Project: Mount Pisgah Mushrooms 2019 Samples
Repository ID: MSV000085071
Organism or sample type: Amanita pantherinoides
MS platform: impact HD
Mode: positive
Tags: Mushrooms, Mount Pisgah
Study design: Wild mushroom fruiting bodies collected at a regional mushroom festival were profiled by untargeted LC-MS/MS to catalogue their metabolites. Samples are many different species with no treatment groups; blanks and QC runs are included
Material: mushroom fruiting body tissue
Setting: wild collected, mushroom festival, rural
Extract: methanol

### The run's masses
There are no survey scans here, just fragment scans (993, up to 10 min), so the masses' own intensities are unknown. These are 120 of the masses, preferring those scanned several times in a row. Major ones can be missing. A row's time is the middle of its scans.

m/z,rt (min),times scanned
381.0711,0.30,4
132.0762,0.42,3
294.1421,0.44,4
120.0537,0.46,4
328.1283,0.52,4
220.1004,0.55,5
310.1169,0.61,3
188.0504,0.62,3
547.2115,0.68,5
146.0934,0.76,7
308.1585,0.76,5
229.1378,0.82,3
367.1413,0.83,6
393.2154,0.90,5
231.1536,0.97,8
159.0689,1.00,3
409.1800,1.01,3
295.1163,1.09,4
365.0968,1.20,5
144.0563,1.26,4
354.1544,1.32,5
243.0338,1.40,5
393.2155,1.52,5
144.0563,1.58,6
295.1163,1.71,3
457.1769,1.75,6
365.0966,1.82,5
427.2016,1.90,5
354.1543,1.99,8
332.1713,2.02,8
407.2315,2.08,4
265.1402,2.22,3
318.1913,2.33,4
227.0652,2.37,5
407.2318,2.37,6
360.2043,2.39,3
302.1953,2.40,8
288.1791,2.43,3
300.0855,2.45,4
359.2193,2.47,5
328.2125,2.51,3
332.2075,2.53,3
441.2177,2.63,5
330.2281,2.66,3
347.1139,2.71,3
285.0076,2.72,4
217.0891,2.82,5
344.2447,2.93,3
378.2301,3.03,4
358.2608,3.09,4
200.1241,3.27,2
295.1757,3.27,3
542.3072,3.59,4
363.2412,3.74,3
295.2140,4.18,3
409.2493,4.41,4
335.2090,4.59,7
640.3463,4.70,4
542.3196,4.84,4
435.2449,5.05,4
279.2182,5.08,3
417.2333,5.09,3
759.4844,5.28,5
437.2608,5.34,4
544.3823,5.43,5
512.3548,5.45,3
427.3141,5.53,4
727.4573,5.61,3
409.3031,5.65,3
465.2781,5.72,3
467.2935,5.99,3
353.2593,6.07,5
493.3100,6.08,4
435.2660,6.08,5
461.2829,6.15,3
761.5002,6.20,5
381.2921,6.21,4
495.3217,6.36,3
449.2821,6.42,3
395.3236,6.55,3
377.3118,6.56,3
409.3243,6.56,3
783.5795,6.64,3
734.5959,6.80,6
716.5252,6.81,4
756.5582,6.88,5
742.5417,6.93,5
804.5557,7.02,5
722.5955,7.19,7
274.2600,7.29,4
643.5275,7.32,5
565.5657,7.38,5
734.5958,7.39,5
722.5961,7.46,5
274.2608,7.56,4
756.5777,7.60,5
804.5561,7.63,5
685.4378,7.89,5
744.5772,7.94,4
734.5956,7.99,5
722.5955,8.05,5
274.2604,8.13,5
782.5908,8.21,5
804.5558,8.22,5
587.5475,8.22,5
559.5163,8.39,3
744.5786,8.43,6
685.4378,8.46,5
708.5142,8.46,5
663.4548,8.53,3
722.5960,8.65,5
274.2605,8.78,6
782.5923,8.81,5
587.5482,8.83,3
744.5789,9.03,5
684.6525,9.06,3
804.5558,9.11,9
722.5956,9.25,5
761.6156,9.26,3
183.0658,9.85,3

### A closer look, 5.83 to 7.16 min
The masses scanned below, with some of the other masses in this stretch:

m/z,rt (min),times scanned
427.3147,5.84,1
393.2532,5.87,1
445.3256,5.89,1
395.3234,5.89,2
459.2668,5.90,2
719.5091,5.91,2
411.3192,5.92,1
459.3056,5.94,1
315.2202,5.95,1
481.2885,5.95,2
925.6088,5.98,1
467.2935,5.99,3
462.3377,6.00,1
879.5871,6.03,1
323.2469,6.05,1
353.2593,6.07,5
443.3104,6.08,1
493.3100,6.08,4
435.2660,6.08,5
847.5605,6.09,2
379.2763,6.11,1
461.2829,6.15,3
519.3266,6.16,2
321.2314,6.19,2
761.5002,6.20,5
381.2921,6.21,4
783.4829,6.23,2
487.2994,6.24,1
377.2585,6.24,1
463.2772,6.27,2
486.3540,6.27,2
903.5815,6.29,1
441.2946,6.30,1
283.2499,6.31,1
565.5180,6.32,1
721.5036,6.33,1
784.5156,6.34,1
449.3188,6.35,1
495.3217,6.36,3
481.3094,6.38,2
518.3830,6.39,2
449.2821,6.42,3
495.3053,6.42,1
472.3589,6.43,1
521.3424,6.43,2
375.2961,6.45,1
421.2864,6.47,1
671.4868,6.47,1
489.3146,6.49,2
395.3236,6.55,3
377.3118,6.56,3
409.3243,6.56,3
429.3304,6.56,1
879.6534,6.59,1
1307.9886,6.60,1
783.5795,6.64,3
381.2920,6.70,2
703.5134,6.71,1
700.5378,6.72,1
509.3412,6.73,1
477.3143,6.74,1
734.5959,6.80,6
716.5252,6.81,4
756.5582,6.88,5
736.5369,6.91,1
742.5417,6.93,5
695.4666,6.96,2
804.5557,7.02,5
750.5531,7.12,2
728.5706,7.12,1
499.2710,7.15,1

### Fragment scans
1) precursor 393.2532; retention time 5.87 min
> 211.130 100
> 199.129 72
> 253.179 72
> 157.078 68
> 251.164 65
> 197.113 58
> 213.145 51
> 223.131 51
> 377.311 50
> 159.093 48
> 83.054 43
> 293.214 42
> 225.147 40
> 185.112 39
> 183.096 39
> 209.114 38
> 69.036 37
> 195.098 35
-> Unassigned.

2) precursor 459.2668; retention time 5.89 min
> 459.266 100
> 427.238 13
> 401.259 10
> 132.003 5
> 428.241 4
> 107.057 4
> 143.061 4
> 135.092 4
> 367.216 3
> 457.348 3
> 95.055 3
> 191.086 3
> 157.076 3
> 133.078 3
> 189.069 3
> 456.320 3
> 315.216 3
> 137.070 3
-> Mass differences fit CH4O to 427.238. Low-mass fragments fit 157.076 C10H9N2+, 135.092 C8H11N2+.

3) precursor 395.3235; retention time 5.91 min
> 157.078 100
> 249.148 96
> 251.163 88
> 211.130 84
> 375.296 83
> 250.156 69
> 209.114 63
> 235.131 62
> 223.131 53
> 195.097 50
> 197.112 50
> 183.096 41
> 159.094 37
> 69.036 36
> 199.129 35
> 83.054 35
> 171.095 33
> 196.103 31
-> No confident match or formula.

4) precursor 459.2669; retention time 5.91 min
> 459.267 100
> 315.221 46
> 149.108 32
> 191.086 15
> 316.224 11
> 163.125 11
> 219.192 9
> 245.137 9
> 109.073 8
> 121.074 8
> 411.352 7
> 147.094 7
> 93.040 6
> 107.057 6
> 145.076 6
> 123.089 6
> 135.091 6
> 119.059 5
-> Low-mass fragments fit 145.076 C9H9N2+, 135.091 C8H11N2+.

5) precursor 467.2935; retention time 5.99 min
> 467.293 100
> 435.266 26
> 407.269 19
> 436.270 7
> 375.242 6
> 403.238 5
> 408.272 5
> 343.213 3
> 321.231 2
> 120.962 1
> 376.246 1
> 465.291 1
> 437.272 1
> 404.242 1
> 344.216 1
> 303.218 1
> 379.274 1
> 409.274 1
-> Mass differences fit CH4O to 435.266, C2H4O2 to 407.269.

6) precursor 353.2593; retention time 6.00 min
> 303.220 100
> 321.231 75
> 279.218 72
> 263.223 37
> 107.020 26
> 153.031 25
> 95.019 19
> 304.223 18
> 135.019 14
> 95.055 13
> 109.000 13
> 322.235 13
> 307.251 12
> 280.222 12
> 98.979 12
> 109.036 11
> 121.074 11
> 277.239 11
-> Mass differences fit CH4O to 321.231.

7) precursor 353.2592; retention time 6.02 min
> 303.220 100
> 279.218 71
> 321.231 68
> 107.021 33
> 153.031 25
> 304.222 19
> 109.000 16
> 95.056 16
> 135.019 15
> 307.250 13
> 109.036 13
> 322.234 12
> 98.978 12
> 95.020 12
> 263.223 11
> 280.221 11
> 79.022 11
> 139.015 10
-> Not annotated.

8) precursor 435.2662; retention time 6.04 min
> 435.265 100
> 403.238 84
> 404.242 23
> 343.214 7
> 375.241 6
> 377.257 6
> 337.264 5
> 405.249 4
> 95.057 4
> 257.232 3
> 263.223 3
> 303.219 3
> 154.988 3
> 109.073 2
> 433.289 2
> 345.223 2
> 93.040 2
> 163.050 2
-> Candidate ion formulas, none certain: C27H35N2O3+, score 0.15. Mass differences fit CH4O to 403.238.

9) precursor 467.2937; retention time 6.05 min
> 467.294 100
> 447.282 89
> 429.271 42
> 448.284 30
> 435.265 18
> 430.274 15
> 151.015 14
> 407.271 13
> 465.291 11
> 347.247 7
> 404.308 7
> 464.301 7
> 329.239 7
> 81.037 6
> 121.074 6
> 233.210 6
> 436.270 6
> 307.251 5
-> Mass differences fit CH4O to 435.265, C2H4O2 to 407.271.

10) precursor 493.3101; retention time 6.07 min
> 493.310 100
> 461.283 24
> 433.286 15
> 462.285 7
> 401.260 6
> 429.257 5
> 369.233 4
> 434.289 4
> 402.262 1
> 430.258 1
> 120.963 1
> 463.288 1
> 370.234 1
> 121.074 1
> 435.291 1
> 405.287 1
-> Mass differences fit CH4O to 461.283, C2H4O2 to 433.286.

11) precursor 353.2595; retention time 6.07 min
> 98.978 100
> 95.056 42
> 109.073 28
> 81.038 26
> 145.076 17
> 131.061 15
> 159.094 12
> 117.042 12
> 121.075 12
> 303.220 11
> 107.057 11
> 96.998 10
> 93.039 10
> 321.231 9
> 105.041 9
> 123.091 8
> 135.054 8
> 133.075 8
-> Low-mass fragments fit 145.076 C9H9N2+, 133.075 C8H9N2+, 131.061 C8H7N2+, 123.091 C7H11N2+.

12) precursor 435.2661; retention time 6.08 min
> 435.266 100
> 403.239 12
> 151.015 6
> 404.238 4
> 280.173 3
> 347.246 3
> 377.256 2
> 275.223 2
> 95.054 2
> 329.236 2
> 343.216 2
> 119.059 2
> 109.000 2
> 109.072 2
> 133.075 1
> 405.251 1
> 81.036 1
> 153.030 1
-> Mass differences fit CH4O to 403.239.

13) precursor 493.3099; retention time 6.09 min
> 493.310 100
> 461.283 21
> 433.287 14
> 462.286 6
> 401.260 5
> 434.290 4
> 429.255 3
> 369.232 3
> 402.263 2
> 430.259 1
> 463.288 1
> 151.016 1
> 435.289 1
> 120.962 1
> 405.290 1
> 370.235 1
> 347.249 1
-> Mass differences fit CH4O to 461.283, C2H4O2 to 433.287.

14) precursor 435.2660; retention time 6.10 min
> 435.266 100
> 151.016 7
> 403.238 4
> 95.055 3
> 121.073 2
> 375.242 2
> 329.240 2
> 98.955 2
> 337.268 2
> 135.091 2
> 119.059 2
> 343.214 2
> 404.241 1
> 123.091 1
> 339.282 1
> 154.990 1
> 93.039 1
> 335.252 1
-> Mass differences fit CH4O to 403.238.

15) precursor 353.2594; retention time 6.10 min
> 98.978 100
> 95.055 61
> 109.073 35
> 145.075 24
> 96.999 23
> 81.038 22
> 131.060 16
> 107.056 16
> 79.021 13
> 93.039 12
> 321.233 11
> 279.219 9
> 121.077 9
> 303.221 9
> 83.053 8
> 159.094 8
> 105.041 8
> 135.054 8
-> Mass differences fit CH4O to 321.233. Low-mass fragments fit 145.075 C9H9N2+, 131.060 C8H7N2+.

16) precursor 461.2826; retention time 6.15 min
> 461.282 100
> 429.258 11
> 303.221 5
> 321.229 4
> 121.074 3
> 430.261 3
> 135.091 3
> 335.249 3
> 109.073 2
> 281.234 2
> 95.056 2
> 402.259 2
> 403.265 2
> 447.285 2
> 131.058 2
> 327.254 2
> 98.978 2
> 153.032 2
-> Low-mass fragments fit 135.091 C8H11N2+.

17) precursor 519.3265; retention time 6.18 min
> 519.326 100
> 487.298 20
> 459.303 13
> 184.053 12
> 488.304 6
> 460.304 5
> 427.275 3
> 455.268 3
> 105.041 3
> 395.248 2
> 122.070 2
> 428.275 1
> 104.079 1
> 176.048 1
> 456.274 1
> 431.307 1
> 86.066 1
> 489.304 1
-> Mass differences fit CH4O to 487.298, C2H4O2 to 459.303.

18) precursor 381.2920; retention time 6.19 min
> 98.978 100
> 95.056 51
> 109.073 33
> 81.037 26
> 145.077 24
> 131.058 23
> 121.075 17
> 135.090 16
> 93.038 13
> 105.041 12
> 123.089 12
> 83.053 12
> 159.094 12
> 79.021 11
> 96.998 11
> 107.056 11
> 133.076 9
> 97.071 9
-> Tentative composition C23H42O2P+. May be an in-source fragment. Much of the strong signal is not assigned to this ion.

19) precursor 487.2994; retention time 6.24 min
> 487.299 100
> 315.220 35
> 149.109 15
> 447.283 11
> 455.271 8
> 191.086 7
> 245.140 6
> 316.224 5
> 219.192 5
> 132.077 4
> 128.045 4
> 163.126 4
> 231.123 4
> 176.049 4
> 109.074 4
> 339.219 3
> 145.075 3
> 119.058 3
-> Mass differences fit CH4O to 455.271. Low-mass fragments fit 145.075 C9H9N2+.

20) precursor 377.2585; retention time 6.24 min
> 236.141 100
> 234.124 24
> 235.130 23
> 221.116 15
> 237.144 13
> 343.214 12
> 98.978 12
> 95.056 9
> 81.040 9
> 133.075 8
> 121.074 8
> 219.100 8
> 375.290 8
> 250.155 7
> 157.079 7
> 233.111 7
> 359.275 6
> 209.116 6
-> Low-mass fragments fit 133.075 C8H9N2+.

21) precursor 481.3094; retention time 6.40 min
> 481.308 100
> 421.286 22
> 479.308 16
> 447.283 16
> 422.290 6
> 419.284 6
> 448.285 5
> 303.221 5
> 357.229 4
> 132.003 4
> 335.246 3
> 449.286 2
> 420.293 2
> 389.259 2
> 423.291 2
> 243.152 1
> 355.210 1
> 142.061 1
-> Mass differences fit C2H4O2 to 421.286. Low-mass fragments fit 142.061 C5H8N3O2+.

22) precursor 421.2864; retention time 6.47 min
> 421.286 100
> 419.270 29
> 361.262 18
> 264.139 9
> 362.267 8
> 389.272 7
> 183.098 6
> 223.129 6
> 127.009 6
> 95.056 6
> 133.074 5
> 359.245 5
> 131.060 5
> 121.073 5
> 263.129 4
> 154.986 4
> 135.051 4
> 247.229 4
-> Tentative composition C27H37N2O2+.

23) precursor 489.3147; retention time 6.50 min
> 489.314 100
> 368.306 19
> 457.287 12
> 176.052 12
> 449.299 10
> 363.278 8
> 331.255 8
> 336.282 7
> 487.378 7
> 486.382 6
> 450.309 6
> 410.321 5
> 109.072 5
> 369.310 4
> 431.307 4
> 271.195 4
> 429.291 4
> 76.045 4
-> Mass differences fit CH4O to 457.287, C2H4O2 to 429.291.

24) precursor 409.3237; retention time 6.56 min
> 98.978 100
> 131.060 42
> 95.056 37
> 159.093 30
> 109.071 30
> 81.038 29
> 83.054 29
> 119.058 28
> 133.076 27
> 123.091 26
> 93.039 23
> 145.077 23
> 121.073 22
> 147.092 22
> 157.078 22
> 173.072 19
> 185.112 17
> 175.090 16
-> Low-mass fragments fit 133.076 C8H9N2+, 131.060 C8H7N2+.

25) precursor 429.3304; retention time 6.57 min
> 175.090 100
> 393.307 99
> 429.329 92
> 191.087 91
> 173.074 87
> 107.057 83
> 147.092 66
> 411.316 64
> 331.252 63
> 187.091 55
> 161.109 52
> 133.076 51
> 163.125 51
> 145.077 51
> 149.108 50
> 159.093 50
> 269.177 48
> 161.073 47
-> Mass differences fit 2 H2O to 393.307. Low-mass fragments fit 149.108 C9H13N2+, 133.076 C8H9N2+.

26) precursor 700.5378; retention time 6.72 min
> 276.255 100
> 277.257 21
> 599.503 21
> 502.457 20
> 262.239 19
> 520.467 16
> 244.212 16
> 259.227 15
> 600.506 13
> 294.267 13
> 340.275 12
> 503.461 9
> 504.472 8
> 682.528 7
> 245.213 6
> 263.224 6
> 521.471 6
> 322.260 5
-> A weak lead: HexCer 33:2;O3, C39H73NO9, [M+H]+.
Fragment ions: m/z 259.227 C15H31O3+; m/z 262.239 C14H32NO3+; m/z 276.255 C15H34NO3+; m/z 322.260 C16H36NO5+; m/z 340.275 C24H36O+•; m/z 520.467 C37H60O+•; m/z 682.528 C39H72NO8+

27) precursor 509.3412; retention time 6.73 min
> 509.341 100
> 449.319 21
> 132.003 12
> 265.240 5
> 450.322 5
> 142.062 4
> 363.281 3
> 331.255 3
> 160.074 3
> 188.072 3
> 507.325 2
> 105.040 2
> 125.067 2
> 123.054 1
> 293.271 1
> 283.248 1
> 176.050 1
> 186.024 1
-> Mass differences fit C2H4O2 to 449.319, C6H10O4 to 363.281.

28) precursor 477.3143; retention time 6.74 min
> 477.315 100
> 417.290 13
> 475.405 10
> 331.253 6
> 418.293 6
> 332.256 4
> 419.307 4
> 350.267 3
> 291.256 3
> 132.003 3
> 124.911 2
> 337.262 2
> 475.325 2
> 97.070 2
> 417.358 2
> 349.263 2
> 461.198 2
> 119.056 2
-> Mass differences fit C2H4O2 to 417.290.

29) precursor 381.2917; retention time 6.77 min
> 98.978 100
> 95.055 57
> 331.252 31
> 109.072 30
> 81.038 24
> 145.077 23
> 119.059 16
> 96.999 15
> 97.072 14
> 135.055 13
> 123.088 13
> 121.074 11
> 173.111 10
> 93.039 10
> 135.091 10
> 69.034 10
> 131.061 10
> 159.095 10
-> Low-mass fragments fit 135.091 C8H11N2+, 69.034 C4H5O+.

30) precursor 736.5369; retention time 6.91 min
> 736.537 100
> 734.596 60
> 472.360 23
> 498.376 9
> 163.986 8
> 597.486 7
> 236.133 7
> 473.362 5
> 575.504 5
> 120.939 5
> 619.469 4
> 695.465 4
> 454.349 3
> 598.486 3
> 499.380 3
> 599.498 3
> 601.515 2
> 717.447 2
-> Tentative composition C40H75NNaO9+. This ion alone may not settle the call.

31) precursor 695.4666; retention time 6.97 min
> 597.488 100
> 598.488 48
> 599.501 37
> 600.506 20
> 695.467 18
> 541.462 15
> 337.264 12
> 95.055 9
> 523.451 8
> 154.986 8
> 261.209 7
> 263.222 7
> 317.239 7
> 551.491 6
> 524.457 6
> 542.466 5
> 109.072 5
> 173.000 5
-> Tentative composition C39H68O8P+.
Fragment ions: m/z 173.000 C6H6O4P+; m/z 263.222 C14H31O4+; m/z 541.462 C36H61O3+; m/z 597.488 C39H65O4+; m/z 599.501 C39H67O4+; m/z 695.467 C39H68O8P+ precursor

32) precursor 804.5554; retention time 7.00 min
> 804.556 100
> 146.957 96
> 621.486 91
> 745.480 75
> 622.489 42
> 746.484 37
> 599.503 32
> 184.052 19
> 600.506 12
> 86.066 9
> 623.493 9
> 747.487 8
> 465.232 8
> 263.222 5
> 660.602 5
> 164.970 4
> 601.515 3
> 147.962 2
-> Tentative composition C44H80NNaO8P+. A better scan would help confirm this.
Fragment ions: m/z 263.222 C14H31O4+; m/z 745.480 C41H71NaO8P+; m/z 804.556 C44H80NNaO8P+ precursor

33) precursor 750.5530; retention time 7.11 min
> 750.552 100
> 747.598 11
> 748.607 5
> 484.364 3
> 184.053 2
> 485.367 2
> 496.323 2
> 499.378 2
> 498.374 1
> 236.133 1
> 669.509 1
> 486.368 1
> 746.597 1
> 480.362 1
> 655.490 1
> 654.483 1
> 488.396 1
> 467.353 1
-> Tentative composition C43H76NO9+. A better scan would help confirm this.

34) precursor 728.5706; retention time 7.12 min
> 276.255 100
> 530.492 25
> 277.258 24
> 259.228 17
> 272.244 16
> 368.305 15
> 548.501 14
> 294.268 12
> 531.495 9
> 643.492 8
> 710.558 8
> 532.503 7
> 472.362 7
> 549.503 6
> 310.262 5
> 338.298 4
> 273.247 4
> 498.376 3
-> Tentative composition C41H78NO9+. A better scan would help confirm this.

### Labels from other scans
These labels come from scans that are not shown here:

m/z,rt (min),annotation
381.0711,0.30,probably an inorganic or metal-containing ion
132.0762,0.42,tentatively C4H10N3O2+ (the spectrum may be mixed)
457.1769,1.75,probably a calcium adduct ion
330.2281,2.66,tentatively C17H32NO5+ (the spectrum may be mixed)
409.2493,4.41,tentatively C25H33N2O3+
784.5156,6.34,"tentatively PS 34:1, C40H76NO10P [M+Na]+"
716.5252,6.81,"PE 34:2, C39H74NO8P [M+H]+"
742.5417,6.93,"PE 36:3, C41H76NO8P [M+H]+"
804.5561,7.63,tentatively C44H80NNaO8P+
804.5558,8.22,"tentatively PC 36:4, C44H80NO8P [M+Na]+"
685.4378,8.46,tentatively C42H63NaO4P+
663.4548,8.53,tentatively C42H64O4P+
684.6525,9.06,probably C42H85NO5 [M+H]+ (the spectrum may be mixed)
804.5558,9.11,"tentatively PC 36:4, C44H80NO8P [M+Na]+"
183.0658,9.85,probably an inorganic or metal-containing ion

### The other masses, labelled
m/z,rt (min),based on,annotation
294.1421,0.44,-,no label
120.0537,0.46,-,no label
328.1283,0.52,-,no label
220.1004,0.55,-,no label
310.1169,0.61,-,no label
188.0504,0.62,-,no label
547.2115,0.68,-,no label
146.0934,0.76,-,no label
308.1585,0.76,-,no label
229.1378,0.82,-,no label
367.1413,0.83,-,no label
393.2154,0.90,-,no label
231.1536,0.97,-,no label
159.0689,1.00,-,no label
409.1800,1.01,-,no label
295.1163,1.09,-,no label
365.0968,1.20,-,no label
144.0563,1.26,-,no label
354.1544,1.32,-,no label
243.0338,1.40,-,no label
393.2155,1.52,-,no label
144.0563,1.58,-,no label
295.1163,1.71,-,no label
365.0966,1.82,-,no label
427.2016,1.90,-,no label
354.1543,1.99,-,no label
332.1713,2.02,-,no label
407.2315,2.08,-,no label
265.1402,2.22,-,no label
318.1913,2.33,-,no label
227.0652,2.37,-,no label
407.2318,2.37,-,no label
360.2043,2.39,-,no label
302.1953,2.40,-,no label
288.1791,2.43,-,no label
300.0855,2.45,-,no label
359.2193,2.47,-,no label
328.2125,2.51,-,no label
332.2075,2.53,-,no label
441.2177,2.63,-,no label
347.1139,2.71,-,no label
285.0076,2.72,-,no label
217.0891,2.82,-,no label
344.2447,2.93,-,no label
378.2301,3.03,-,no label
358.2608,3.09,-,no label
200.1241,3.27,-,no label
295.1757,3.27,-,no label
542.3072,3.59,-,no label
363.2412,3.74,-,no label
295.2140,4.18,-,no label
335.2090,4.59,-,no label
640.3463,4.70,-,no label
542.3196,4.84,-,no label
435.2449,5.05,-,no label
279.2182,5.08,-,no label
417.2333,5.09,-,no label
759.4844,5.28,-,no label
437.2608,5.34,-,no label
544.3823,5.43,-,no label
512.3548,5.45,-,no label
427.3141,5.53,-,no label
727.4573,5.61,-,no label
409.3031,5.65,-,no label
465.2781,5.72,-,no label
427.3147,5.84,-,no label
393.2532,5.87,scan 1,no label
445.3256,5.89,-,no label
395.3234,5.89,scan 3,no label
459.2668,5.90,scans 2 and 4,no label
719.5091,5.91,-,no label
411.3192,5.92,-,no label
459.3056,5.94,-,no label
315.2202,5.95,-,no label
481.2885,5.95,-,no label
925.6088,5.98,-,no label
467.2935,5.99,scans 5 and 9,no label
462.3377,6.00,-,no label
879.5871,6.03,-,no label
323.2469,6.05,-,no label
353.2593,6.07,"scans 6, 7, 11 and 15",no label
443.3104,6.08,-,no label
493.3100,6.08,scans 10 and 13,no label
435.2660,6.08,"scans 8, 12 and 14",no label
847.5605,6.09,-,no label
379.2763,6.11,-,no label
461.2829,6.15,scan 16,no label
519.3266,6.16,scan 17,no label
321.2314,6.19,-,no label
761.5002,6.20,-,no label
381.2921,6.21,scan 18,tentatively C23H42O2P+ (the spectrum may be mixed)
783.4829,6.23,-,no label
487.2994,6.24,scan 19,no label
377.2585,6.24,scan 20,no label
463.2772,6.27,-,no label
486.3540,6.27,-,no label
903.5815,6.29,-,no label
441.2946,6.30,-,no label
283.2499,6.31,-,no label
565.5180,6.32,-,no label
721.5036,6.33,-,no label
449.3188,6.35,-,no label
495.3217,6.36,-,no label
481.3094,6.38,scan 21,no label
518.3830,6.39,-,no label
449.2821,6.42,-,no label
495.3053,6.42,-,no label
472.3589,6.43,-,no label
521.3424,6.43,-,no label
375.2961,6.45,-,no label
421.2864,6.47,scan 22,tentatively C27H37N2O2+
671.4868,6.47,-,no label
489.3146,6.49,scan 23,no label
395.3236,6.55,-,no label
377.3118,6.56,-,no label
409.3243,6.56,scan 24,no label
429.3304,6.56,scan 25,no label
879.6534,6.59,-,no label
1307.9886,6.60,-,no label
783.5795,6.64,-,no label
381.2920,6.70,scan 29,no label
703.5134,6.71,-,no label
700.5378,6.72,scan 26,"tentatively HexCer 33:2;O3, C39H73NO9 [M+H]+"
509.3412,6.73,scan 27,no label
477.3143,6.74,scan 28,no label
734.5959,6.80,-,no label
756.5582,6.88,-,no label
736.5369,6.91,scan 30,tentatively C40H75NNaO9+
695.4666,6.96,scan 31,tentatively C39H68O8P+
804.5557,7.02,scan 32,tentatively C44H80NNaO8P+
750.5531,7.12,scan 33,tentatively C43H76NO9+
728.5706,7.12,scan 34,tentatively C41H78NO9+
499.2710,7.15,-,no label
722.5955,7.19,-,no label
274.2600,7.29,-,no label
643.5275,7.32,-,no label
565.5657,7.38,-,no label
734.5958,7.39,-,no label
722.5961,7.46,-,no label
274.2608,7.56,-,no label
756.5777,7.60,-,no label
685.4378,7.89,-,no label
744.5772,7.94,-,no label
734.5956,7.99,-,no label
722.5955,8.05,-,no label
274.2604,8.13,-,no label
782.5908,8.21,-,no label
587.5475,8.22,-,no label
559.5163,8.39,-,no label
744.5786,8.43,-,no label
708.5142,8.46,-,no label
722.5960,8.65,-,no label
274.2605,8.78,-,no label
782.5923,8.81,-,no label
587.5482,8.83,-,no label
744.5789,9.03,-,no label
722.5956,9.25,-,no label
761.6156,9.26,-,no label